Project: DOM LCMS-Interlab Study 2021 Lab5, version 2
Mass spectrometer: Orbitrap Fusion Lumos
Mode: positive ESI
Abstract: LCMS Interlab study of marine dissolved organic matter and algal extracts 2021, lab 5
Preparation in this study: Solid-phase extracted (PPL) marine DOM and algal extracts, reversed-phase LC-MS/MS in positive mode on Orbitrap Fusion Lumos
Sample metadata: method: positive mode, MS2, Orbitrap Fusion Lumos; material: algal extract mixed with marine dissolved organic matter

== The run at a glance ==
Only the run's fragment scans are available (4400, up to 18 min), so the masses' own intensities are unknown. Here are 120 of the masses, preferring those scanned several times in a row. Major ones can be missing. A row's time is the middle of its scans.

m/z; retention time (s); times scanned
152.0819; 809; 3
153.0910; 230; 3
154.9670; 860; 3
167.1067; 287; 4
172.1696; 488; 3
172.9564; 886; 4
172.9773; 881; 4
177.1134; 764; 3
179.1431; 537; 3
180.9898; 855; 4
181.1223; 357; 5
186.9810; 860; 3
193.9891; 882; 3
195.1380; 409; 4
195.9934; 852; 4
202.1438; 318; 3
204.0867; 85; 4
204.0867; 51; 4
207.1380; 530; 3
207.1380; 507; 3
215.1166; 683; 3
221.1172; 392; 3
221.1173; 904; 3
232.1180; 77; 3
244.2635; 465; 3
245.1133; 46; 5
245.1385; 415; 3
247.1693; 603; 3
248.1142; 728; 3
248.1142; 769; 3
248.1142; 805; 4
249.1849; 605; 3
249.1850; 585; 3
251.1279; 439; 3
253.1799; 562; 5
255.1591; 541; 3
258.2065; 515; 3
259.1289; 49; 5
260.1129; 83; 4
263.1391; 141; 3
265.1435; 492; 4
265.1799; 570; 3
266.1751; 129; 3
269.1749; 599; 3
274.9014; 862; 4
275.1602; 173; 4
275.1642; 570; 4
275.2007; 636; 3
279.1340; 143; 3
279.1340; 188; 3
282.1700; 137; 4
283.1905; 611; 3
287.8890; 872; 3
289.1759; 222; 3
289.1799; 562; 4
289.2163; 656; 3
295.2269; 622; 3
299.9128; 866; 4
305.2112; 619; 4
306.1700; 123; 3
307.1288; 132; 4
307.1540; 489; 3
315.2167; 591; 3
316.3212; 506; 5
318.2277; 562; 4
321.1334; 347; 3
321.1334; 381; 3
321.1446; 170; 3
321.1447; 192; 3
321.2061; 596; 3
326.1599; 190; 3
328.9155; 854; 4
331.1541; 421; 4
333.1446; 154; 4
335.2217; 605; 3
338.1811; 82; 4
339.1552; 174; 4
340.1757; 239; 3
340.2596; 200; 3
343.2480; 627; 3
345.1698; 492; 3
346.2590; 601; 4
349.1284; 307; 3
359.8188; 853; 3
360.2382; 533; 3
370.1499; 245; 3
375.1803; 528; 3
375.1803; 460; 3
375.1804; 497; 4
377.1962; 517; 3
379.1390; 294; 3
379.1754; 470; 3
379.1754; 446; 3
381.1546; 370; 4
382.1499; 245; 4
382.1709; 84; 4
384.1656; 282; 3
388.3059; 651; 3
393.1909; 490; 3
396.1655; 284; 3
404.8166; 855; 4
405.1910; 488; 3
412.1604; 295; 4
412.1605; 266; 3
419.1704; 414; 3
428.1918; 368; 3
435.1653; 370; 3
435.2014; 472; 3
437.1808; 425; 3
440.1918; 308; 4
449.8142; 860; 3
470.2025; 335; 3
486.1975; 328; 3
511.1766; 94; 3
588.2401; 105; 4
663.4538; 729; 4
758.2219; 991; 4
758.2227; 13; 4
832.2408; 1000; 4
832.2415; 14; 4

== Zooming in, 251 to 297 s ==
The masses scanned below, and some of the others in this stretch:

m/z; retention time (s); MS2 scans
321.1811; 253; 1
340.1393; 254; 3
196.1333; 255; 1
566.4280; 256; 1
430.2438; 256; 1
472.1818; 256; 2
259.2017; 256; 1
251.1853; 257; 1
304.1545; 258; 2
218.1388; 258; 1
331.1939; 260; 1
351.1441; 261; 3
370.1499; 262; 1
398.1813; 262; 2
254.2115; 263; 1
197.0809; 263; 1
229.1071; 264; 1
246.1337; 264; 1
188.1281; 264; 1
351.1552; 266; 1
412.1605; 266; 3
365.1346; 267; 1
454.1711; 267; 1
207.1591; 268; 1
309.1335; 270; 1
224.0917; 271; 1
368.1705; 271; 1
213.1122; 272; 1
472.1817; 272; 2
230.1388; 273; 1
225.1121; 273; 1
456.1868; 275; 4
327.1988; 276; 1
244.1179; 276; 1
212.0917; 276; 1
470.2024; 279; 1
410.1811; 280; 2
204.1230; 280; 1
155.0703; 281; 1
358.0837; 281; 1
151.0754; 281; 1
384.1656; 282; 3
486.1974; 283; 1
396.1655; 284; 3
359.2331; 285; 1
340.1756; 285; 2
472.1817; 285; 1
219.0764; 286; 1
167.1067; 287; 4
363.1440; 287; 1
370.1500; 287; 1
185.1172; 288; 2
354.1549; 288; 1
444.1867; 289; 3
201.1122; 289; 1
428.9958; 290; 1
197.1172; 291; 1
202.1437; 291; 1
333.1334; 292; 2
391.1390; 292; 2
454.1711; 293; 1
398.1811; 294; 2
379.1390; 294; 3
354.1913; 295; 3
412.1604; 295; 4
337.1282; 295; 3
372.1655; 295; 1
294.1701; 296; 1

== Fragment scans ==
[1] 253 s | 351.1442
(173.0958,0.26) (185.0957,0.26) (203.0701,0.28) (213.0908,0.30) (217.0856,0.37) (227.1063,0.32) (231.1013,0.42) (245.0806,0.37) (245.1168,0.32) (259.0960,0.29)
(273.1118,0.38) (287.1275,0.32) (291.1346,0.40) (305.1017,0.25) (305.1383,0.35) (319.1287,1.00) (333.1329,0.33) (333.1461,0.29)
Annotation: Ion C18H23O7+, likely [M+H]+ of C18H22O7; structure open.
Assigned peaks:
- 333.1329 = C18H21O6+
- 305.1383 = C17H21O5+
- 305.1017 = C16H17O6+
- 287.1275 = C17H19O4+
- 273.1118 = C16H17O4+
- 259.0960 = C15H15O4+
- 245.1168 = C15H17O3+
- 245.0806 = C14H13O4+
- 231.1013 = C14H15O3+
- 227.1063 = C15H15O2+
- 217.0856 = C13H13O3+
- 213.0908 = C14H13O2+
- 203.0701 = C12H11O3+
- 185.0957 = C13H13O+
- 173.0958 = C12H13O+

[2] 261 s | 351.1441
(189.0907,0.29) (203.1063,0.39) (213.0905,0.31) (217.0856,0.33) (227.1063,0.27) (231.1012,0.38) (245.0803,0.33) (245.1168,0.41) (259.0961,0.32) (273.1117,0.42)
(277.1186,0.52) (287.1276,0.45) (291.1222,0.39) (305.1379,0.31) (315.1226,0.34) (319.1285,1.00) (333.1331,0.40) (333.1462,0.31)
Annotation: Ion C18H23O7+, likely [M+H]+ of C18H22O7; structure open.
Assigned peaks:
- 333.1331 = C18H21O6+
- 315.1226 = C18H19O5+
- 305.1379 = C17H21O5+
- 291.1222 = C16H19O5+
- 287.1276 = C17H19O4+
- 273.1117 = C16H17O4+
- 259.0961 = C15H15O4+
- 245.1168 = C15H17O3+
- 245.0803 = C14H13O4+
- 231.1012 = C14H15O3+
- 227.1063 = C15H15O2+
- 217.0856 = C13H13O3+
- 213.0905 = C14H13O2+
- 203.1063 = C13H15O2+
- 189.0907 = C12H13O2+

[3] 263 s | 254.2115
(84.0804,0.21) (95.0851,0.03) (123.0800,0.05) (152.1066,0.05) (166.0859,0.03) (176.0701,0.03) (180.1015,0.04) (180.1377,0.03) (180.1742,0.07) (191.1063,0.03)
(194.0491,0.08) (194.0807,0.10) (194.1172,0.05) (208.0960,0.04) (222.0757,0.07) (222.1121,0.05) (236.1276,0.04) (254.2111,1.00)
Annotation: Ion formula C15H28NO2+; adduct and structure open.

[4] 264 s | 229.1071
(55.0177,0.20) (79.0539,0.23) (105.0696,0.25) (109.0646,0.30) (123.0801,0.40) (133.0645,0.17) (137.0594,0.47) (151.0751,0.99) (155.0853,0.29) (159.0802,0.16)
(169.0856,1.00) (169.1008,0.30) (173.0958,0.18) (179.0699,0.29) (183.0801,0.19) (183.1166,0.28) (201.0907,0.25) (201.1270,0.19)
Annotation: Ion C11H17O5+, likely [M+H]+ of C11H16O5; structure open.
Assigned peaks:
- 179.0699 = C10H11O3+
- 169.0856 = C9H13O3+
- 151.0751 = C9H11O2+
- 137.0594 = C8H9O2+
- 133.0645 = C9H9O+
- 123.0801 = C8H11O+
- 109.0646 = C7H9O+
- 105.0696 = C8H9+
- 79.0539 = C6H7+
- 55.0177 = C3H3O+

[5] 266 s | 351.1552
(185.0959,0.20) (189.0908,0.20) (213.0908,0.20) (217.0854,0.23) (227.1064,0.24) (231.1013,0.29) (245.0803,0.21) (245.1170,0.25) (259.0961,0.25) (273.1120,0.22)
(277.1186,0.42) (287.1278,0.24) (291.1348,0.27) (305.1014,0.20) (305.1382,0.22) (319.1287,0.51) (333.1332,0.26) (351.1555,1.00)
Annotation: Best ion formula, uncertain: C17H23N2O6+. The call may need more than this one scan.
Assigned peaks:
- 351.1555 = precursor
- 319.1287 = C16H19N2O5+
- 305.1014 = C16H17O6+
- 277.1186 = C14H17N2O4+
- 273.1120 = C16H17O4+
- 259.0961 = C15H15O4+
- 245.1170 = C15H17O3+
- 245.0803 = C14H13O4+
- 231.1013 = C14H15O3+
- 227.1064 = C15H15O2+
- 217.0854 = C13H13O3+
- 213.0908 = C14H13O2+
- 189.0908 = C12H13O2+
- 185.0959 = C13H13O+

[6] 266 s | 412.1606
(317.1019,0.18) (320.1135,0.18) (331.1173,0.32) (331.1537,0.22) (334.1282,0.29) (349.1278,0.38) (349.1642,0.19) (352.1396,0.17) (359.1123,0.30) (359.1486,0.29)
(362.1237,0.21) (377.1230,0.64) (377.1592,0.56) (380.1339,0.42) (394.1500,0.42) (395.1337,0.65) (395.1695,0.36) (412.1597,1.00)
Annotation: Best ion formula, uncertain: C19H26NO9+.
Assigned peaks:
- 412.1597 = precursor
- 395.1337 = C19H23O9+
- 380.1339 = C18H22NO8+
- 377.1230 = C19H21O8+
- 362.1237 = C18H20NO7+
- 359.1123 = C19H19O7+
- 349.1278 = C18H21O7+
- 334.1282 = C17H20NO6+
- 331.1173 = C18H19O6+
- 317.1019 = C17H17O6+

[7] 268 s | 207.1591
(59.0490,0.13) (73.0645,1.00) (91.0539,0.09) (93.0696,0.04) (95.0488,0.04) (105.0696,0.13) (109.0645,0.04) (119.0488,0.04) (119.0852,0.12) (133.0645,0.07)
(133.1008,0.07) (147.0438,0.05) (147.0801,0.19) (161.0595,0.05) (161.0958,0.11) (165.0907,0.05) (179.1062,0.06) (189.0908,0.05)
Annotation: Ion C10H23O4+, likely [M+H]+ of C10H22O4; structure open. Likely class: Organooxygen compounds.
Assigned peaks:
- 119.0852 = C9H11+
- 109.0645 = C7H9O+
- 105.0696 = C8H9+
- 93.0696 = C7H9+
- 91.0539 = C7H7+
- 73.0645 = C4H9O+
- 59.0490 = C3H7O+
Candidates for C10H22O4 [M+H]+, with the chance of each:
- COCC(C)OCC(C)OCC(C)O (0.09)
- OCCCCOCCCOCCCO (in silico) (0.03)
- something else (0.88)

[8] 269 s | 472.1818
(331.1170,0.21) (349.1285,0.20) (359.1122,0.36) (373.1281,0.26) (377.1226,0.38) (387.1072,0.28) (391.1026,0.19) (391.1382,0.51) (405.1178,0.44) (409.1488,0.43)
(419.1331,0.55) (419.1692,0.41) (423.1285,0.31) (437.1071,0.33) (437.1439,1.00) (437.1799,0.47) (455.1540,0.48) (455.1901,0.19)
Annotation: Mass differences fit NH3 to 455.1540, H2O + NH3 to 437.1439. Ranked ion formulas (unconfirmed): C21H30NO11+ 0.81. The first would be C21H26O11 as [M+NH4]+. Under C21H30NO11+: fragments: 455.1540 C21H27O11+, 437.1439 C21H25O10+, 423.1285 C20H23O10+, 419.1331 C21H23O9+, 409.1488 C20H25O9+, 405.1178 C20H21O9+, 391.1382 C20H23O8+, 391.1026 C19H19O9+, 387.1072 C20H19O8+, 377.1226 C19H21O8+, 373.1281 C20H21O7+, 359.1122 C19H19O7+, 331.1170 C18H19O6+.

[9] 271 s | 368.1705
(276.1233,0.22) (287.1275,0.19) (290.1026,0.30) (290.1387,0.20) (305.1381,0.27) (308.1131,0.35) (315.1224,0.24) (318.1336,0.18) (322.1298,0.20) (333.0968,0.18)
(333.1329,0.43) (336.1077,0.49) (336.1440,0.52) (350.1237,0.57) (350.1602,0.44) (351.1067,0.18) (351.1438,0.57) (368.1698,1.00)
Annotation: Ion formula C18H26NO7+; adduct and structure open.
Assigned peaks:
- 368.1698 = precursor
- 351.1438 = C18H23O7+
- 336.1440 = C17H22NO6+
- 333.1329 = C18H21O6+
- 318.1336 = C17H20NO5+
- 315.1224 = C18H19O5+
- 308.1131 = C15H18NO6+
- 305.1381 = C17H21O5+
- 290.1387 = C16H20NO4+
- 290.1026 = C15H16NO5+
- 287.1275 = C17H19O4+
- 276.1233 = C15H18NO4+

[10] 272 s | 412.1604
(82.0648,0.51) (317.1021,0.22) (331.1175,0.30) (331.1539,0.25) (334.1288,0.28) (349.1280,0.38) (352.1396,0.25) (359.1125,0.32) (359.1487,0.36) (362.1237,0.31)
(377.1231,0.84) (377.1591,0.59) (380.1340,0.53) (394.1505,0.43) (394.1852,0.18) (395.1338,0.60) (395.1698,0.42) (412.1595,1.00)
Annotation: Best ion formula, uncertain: C19H26NO9+.
Assigned peaks:
- 412.1595 = precursor
- 395.1338 = C19H23O9+
- 380.1340 = C18H22NO8+
- 377.1231 = C19H21O8+
- 362.1237 = C18H20NO7+
- 359.1125 = C19H19O7+
- 349.1280 = C18H21O7+
- 334.1288 = C17H20NO6+
- 331.1175 = C18H19O6+
- 317.1021 = C17H17O6+
- 82.0648 = C5H8N+

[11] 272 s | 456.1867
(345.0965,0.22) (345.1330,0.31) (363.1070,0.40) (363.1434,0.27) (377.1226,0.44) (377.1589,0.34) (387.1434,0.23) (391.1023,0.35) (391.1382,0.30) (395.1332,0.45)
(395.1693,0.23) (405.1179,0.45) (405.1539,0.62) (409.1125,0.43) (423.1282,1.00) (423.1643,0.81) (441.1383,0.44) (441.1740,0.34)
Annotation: Best ion formula, uncertain: C21H30NO10+.

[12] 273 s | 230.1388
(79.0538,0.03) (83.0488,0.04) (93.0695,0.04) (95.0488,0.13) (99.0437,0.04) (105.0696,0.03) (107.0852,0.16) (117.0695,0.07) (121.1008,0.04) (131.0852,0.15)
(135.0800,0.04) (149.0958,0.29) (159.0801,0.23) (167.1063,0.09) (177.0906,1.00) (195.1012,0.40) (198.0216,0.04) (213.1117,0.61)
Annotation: Ion C11H20NO4+, likely [M+NH4]+ of C11H16O4; structure open.
Assigned peaks:
- 213.1117 = C11H17O4+
- 195.1012 = C11H15O3+
- 177.0906 = C11H13O2+
- 167.1063 = C10H15O2+
- 159.0801 = C11H11O+
- 149.0958 = C10H13O+
- 131.0852 = C10H11+
- 117.0695 = C9H9+
- 107.0852 = C8H11+
- 99.0437 = C5H7O2+
- 95.0488 = C6H7O+

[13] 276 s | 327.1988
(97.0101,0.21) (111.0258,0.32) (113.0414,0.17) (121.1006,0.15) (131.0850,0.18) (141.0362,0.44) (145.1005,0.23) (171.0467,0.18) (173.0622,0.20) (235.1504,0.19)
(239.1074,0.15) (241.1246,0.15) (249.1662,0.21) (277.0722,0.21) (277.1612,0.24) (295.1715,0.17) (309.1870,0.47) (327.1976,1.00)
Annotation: Ion formula C18H31O3S+; adduct and structure open.
Assigned peaks:
- 327.1976 = precursor
- 309.1870 = C18H29O2S+
- 295.1715 = C17H27O2S+
- 277.1612 = C17H25OS+
- 249.1662 = C16H25S+
- 241.1246 = C13H21O2S+
- 235.1504 = C15H23S+
- 173.0622 = C8H13O2S+
- 171.0467 = C8H11O2S+
- 145.1005 = C11H13+
- 141.0362 = C7H9OS+
- 131.0850 = C10H11+
- 121.1006 = C9H13+
- 113.0414 = C6H9S+
- 111.0258 = C6H7S+
- 97.0101 = C5H5S+

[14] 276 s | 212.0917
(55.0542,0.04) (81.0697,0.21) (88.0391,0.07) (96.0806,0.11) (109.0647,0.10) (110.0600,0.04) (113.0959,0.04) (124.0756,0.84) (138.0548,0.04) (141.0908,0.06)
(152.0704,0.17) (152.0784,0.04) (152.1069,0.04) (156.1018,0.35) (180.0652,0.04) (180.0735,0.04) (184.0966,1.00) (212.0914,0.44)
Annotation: Ion formula C10H14NO4+; adduct and structure open.
Assigned peaks:
- 212.0914 = precursor
- 184.0966 = C9H14NO3+
- 156.1018 = C8H14NO2+
- 152.0704 = C8H10NO2+
- 141.0908 = C8H13O2+
- 138.0548 = C7H8NO2+
- 124.0756 = C7H10NO+
- 113.0959 = C7H13O+
- 109.0647 = C7H9O+
- 96.0806 = C6H10N+
- 88.0391 = C3H6NO2+
- 81.0697 = C6H9+
- 55.0542 = C4H7+

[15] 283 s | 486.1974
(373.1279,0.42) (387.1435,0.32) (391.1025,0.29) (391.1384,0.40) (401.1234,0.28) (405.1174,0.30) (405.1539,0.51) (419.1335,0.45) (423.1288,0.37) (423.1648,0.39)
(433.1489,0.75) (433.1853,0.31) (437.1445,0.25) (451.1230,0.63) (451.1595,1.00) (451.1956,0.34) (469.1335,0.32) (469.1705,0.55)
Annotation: Mass differences fit NH3 to 469.1705, H2O + NH3 to 451.1595.

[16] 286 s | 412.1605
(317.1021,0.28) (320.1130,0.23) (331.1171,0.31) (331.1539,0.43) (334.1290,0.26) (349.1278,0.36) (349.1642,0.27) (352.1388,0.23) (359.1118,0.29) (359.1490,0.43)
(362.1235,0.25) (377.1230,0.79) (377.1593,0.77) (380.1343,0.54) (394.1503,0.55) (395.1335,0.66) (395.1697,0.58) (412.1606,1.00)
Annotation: Best ion formula, uncertain: C19H26NO9+.
Assigned peaks:
- 412.1606 = precursor
- 395.1335 = C19H23O9+
- 380.1343 = C18H22NO8+
- 377.1230 = C19H21O8+
- 362.1235 = C18H20NO7+
- 359.1118 = C19H19O7+
- 352.1388 = C17H22NO7+
- 349.1278 = C18H21O7+
- 331.1171 = C18H19O6+
- 320.1130 = C16H18NO6+
- 317.1021 = C17H17O6+

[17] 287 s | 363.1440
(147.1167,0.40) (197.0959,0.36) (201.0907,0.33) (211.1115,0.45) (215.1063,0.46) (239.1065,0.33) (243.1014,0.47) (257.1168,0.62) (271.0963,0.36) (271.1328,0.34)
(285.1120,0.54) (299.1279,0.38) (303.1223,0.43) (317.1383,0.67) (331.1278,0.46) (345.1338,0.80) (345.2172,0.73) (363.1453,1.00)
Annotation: Ion C19H23O7+, likely [M+H]+ of C19H22O7; structure open.
Assigned peaks:
- 363.1453 = precursor
- 317.1383 = C18H21O5+
- 303.1223 = C17H19O5+
- 299.1279 = C18H19O4+
- 285.1120 = C17H17O4+
- 271.1328 = C17H19O3+
- 271.0963 = C16H15O4+
- 257.1168 = C16H17O3+
- 243.1014 = C15H15O3+
- 239.1065 = C16H15O2+
- 215.1063 = C14H15O2+
- 211.1115 = C15H15O+
- 201.0907 = C13H13O2+
- 197.0959 = C14H13O+
- 147.1167 = C11H15+

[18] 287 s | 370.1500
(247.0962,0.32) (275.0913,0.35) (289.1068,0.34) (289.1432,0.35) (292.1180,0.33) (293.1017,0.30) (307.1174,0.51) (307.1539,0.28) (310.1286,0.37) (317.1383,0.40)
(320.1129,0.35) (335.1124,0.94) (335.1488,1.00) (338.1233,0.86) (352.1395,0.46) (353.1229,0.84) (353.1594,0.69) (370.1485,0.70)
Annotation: Ion formula C17H24NO8+; adduct and structure open.
Assigned peaks:
- 370.1485 = precursor
- 353.1229 = C17H21O8+
- 338.1233 = C16H20NO7+
- 335.1124 = C17H19O7+
- 320.1129 = C16H18NO6+
- 310.1286 = C15H20NO6+
- 307.1174 = C16H19O6+
- 293.1017 = C15H17O6+
- 292.1180 = C15H18NO5+
- 289.1068 = C16H17O5+
- 275.0913 = C15H15O5+
- 247.0962 = C14H15O4+

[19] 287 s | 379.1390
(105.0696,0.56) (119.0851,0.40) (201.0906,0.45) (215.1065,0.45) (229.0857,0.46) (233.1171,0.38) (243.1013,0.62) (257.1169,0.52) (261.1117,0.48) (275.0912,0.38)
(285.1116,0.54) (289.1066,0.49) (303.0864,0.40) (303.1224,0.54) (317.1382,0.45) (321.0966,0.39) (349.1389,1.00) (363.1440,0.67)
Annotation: Best ion formula, uncertain: C19H23O8+.
Assigned peaks:
- 321.0966 = C16H17O7+
- 317.1382 = C18H21O5+
- 303.1224 = C17H19O5+
- 303.0864 = C16H15O6+
- 289.1066 = C16H17O5+
- 285.1116 = C17H17O4+
- 275.0912 = C15H15O5+
- 261.1117 = C15H17O4+
- 257.1169 = C16H17O3+
- 243.1013 = C15H15O3+
- 233.1171 = C14H17O3+
- 229.0857 = C14H13O3+
- 215.1065 = C14H15O2+
- 201.0906 = C13H13O2+
- 119.0851 = C9H11+
- 105.0696 = C8H9+

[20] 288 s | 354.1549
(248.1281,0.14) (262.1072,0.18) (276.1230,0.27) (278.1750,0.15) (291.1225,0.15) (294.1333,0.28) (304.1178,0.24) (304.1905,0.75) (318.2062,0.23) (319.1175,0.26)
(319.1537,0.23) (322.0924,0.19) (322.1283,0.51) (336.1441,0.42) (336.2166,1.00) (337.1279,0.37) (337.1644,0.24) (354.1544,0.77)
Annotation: Best ion formula, uncertain: C17H24NO7+.
Assigned peaks:
- 354.1544 = precursor
- 337.1279 = C17H21O7+
- 336.1441 = C17H22NO6+
- 322.1283 = C16H20NO6+
- 319.1175 = C17H19O6+
- 304.1178 = C16H18NO5+
- 294.1333 = C15H20NO5+
- 291.1225 = C16H19O5+
- 276.1230 = C15H18NO4+
- 262.1072 = C14H16NO4+
- 248.1281 = C14H18NO3+

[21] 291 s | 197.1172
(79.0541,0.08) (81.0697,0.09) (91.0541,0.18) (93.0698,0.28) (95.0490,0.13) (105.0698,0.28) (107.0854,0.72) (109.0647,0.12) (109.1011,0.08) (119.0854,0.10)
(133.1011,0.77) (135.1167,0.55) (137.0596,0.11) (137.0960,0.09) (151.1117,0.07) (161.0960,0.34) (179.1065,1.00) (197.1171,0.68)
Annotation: Putatively Loliolide (C11H16O3, [M+H]+): CC1(C)CC(O)CC2(C)OC(=O)C=C12. Class: Organoheterocyclic compounds / Benzofurans.
Assigned peaks:
- 197.1171 = precursor
- 179.1065 = C11H15O2+
- 161.0960 = C11H13O+
- 151.1117 = C10H15O+
- 137.0960 = C9H13O+
- 137.0596 = C8H9O2+
- 135.1167 = C10H15+
- 133.1011 = C10H13+
- 119.0854 = C9H11+
- 109.1011 = C8H13+
- 109.0647 = C7H9O+
- 107.0854 = C8H11+
- 105.0698 = C8H9+
- 95.0490 = C6H7O+
- 93.0698 = C7H9+
- 91.0541 = C7H7+
- 81.0697 = C6H9+
- 79.0541 = C6H7+

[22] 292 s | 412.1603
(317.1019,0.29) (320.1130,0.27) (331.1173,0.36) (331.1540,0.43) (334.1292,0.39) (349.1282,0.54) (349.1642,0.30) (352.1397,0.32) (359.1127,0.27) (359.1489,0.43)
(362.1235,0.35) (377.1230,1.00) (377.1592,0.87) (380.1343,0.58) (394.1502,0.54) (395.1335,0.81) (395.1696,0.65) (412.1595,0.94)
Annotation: Best ion formula, uncertain: C19H26NO9+.
Assigned peaks:
- 412.1595 = precursor
- 395.1335 = C19H23O9+
- 380.1343 = C18H22NO8+
- 377.1230 = C19H21O8+
- 362.1235 = C18H20NO7+
- 359.1127 = C19H19O7+
- 349.1282 = C18H21O7+
- 331.1173 = C18H19O6+
- 320.1130 = C16H18NO6+
- 317.1019 = C17H17O6+

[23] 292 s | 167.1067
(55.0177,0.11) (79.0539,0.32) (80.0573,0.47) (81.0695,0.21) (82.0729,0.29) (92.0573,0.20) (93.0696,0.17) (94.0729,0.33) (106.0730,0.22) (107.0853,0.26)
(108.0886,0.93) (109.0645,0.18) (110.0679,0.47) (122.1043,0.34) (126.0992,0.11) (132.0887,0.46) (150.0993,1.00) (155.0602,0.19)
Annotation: Ion formula C10H15O2+; adduct and structure open. May be an in-source fragment. Much of the strong signal is not assigned to this ion.

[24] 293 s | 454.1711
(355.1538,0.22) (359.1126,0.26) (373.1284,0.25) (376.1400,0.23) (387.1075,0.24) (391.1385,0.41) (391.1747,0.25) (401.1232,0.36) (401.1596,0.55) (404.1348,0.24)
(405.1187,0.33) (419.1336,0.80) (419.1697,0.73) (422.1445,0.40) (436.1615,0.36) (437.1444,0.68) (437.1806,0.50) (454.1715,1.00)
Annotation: Ion formula C21H28NO10+; adduct and structure open.
Assigned peaks:
- 454.1715 = precursor
- 437.1444 = C21H25O10+
- 422.1445 = C20H24NO9+
- 419.1336 = C21H23O9+
- 401.1232 = C21H21O8+
- 391.1385 = C20H23O8+
- 387.1075 = C20H19O8+
- 373.1284 = C20H21O7+
- 359.1126 = C19H19O7+

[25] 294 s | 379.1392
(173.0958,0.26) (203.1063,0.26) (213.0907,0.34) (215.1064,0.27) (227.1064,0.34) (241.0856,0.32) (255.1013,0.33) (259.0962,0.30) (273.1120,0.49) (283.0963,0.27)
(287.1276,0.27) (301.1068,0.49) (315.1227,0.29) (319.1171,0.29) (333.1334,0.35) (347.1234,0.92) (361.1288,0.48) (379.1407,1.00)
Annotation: Mass differences fit H2O to 361.1288, CH2O2 to 333.1334, C2H4O2 to 319.1171, CH2O2 + H2O to 315.1227.

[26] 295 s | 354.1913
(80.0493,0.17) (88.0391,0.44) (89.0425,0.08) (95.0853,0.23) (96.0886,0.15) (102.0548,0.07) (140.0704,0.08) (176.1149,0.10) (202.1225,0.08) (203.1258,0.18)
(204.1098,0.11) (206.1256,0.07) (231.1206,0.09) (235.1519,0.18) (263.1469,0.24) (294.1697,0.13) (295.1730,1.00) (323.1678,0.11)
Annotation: Best ion formula, uncertain: C18H28NO6+.

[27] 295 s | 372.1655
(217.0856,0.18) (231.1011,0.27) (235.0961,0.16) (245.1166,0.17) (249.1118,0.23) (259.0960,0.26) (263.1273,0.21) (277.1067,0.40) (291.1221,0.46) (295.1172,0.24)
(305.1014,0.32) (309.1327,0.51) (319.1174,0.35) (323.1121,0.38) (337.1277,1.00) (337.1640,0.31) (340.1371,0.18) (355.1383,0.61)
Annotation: Ion C17H26NO8+, likely [M+NH4]+ of C17H22O8; structure open.
Assigned peaks:
- 355.1383 = C17H23O8+
- 337.1277 = C17H21O7+
- 323.1121 = C16H19O7+
- 319.1174 = C17H19O6+
- 309.1327 = C16H21O6+
- 305.1014 = C16H17O6+
- 295.1172 = C15H19O6+
- 291.1221 = C16H19O5+
- 277.1067 = C15H17O5+
- 263.1273 = C15H19O4+
- 259.0960 = C15H15O4+
- 249.1118 = C14H17O4+
- 245.1166 = C15H17O3+
- 235.0961 = C13H15O4+
- 231.1011 = C14H15O3+

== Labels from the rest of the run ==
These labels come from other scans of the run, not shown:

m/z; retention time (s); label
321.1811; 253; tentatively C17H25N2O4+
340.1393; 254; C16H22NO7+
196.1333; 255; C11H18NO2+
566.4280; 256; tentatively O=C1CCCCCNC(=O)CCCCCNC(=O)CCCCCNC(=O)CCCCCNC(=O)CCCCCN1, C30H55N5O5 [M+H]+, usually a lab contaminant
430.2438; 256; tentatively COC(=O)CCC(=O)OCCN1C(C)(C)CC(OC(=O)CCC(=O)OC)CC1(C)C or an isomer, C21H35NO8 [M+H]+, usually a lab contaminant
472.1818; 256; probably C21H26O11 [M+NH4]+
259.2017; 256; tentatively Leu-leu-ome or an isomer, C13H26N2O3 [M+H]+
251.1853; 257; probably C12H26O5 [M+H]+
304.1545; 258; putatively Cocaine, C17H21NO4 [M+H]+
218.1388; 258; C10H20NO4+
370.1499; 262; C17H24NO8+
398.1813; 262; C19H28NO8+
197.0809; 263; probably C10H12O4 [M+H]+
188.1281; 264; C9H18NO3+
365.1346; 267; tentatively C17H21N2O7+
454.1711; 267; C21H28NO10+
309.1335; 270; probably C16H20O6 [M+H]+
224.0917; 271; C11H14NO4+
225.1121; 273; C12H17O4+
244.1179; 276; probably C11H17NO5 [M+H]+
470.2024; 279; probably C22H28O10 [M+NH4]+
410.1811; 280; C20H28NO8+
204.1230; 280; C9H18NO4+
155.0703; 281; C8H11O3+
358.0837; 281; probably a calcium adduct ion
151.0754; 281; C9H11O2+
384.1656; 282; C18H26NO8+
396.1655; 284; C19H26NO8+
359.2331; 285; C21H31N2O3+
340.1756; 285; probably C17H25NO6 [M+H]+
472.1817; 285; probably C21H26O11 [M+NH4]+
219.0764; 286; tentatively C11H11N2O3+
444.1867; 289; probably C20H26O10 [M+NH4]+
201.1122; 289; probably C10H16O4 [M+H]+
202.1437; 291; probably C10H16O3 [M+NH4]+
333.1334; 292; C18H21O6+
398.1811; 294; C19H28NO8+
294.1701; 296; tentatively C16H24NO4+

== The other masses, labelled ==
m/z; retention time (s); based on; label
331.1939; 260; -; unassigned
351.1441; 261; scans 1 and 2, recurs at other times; probably C18H22O7 [M+H]+ (perhaps background, or a peak's tail)
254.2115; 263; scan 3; probably C15H28NO2+
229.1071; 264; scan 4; probably C11H16O5 [M+H]+
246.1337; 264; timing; probably [M+NH4]+ of the molecule that gives 229.1071 (C11H16O5)
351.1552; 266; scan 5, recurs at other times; tentatively C17H23N2O6+ (perhaps background, or a peak's tail)
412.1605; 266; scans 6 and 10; tentatively C19H26NO9+
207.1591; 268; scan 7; probably C10H22O4 [M+H]+
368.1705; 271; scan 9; C18H26NO7+
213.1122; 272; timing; probably [M+H]+ of the molecule that gives 230.1388 (C11H16O4)
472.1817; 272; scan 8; unassigned
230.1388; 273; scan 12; probably C11H16O4 [M+NH4]+
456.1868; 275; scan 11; tentatively C21H30NO10+
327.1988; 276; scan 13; C18H31O3S+
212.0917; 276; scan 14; C10H14NO4+
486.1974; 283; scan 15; unassigned
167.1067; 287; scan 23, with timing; probably [M+H-H2O]+ of the molecule that gives 202.1437 (C10H16O3)
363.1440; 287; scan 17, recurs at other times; probably C19H22O7 [M+H]+ (perhaps background, or a peak's tail)
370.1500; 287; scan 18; C17H24NO8+
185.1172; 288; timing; probably [M+H]+ of the molecule that gives 202.1437 (C10H16O3)
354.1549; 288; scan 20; tentatively C17H24NO7+
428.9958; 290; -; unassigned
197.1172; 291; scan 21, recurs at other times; putatively Loliolide, C11H16O3 [M+H]+ (perhaps background, or a peak's tail)
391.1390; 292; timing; probably [M+H-2H2O]+ of the molecule that gives 444.1867 (C20H26O10)
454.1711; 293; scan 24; C21H28NO10+
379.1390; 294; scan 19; tentatively C19H23O8+
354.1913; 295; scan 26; tentatively C18H28NO6+
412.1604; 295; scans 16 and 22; tentatively C19H26NO9+
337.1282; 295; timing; probably [M+H-H2O]+ of the molecule that gives 372.1655 (C17H22O8)
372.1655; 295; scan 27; probably C17H22O8 [M+NH4]+

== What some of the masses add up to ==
- At 264 s, 2 masses probably come from one molecule, C11H16O5: 229.1071 [M+H]+ and 246.1337 [M+NH4]+.
- At 273 s, 2 masses probably come from one molecule, C11H16O4: 230.1388 [M+NH4]+ and 213.1122 [M+H]+.
- At 289 s, 2 masses probably come from one molecule, C20H26O10: 444.1867 [M+NH4]+ and 391.1390 [M+H-2H2O]+.
- At 291 s, 3 masses probably come from one molecule, C10H16O3: 202.1437 [M+NH4]+, 185.1172 [M+H]+ and 167.1067 [M+H-H2O]+.
- At 295 s, 2 masses probably come from one molecule, C17H22O8: 372.1655 [M+NH4]+ and 337.1282 [M+H-H2O]+.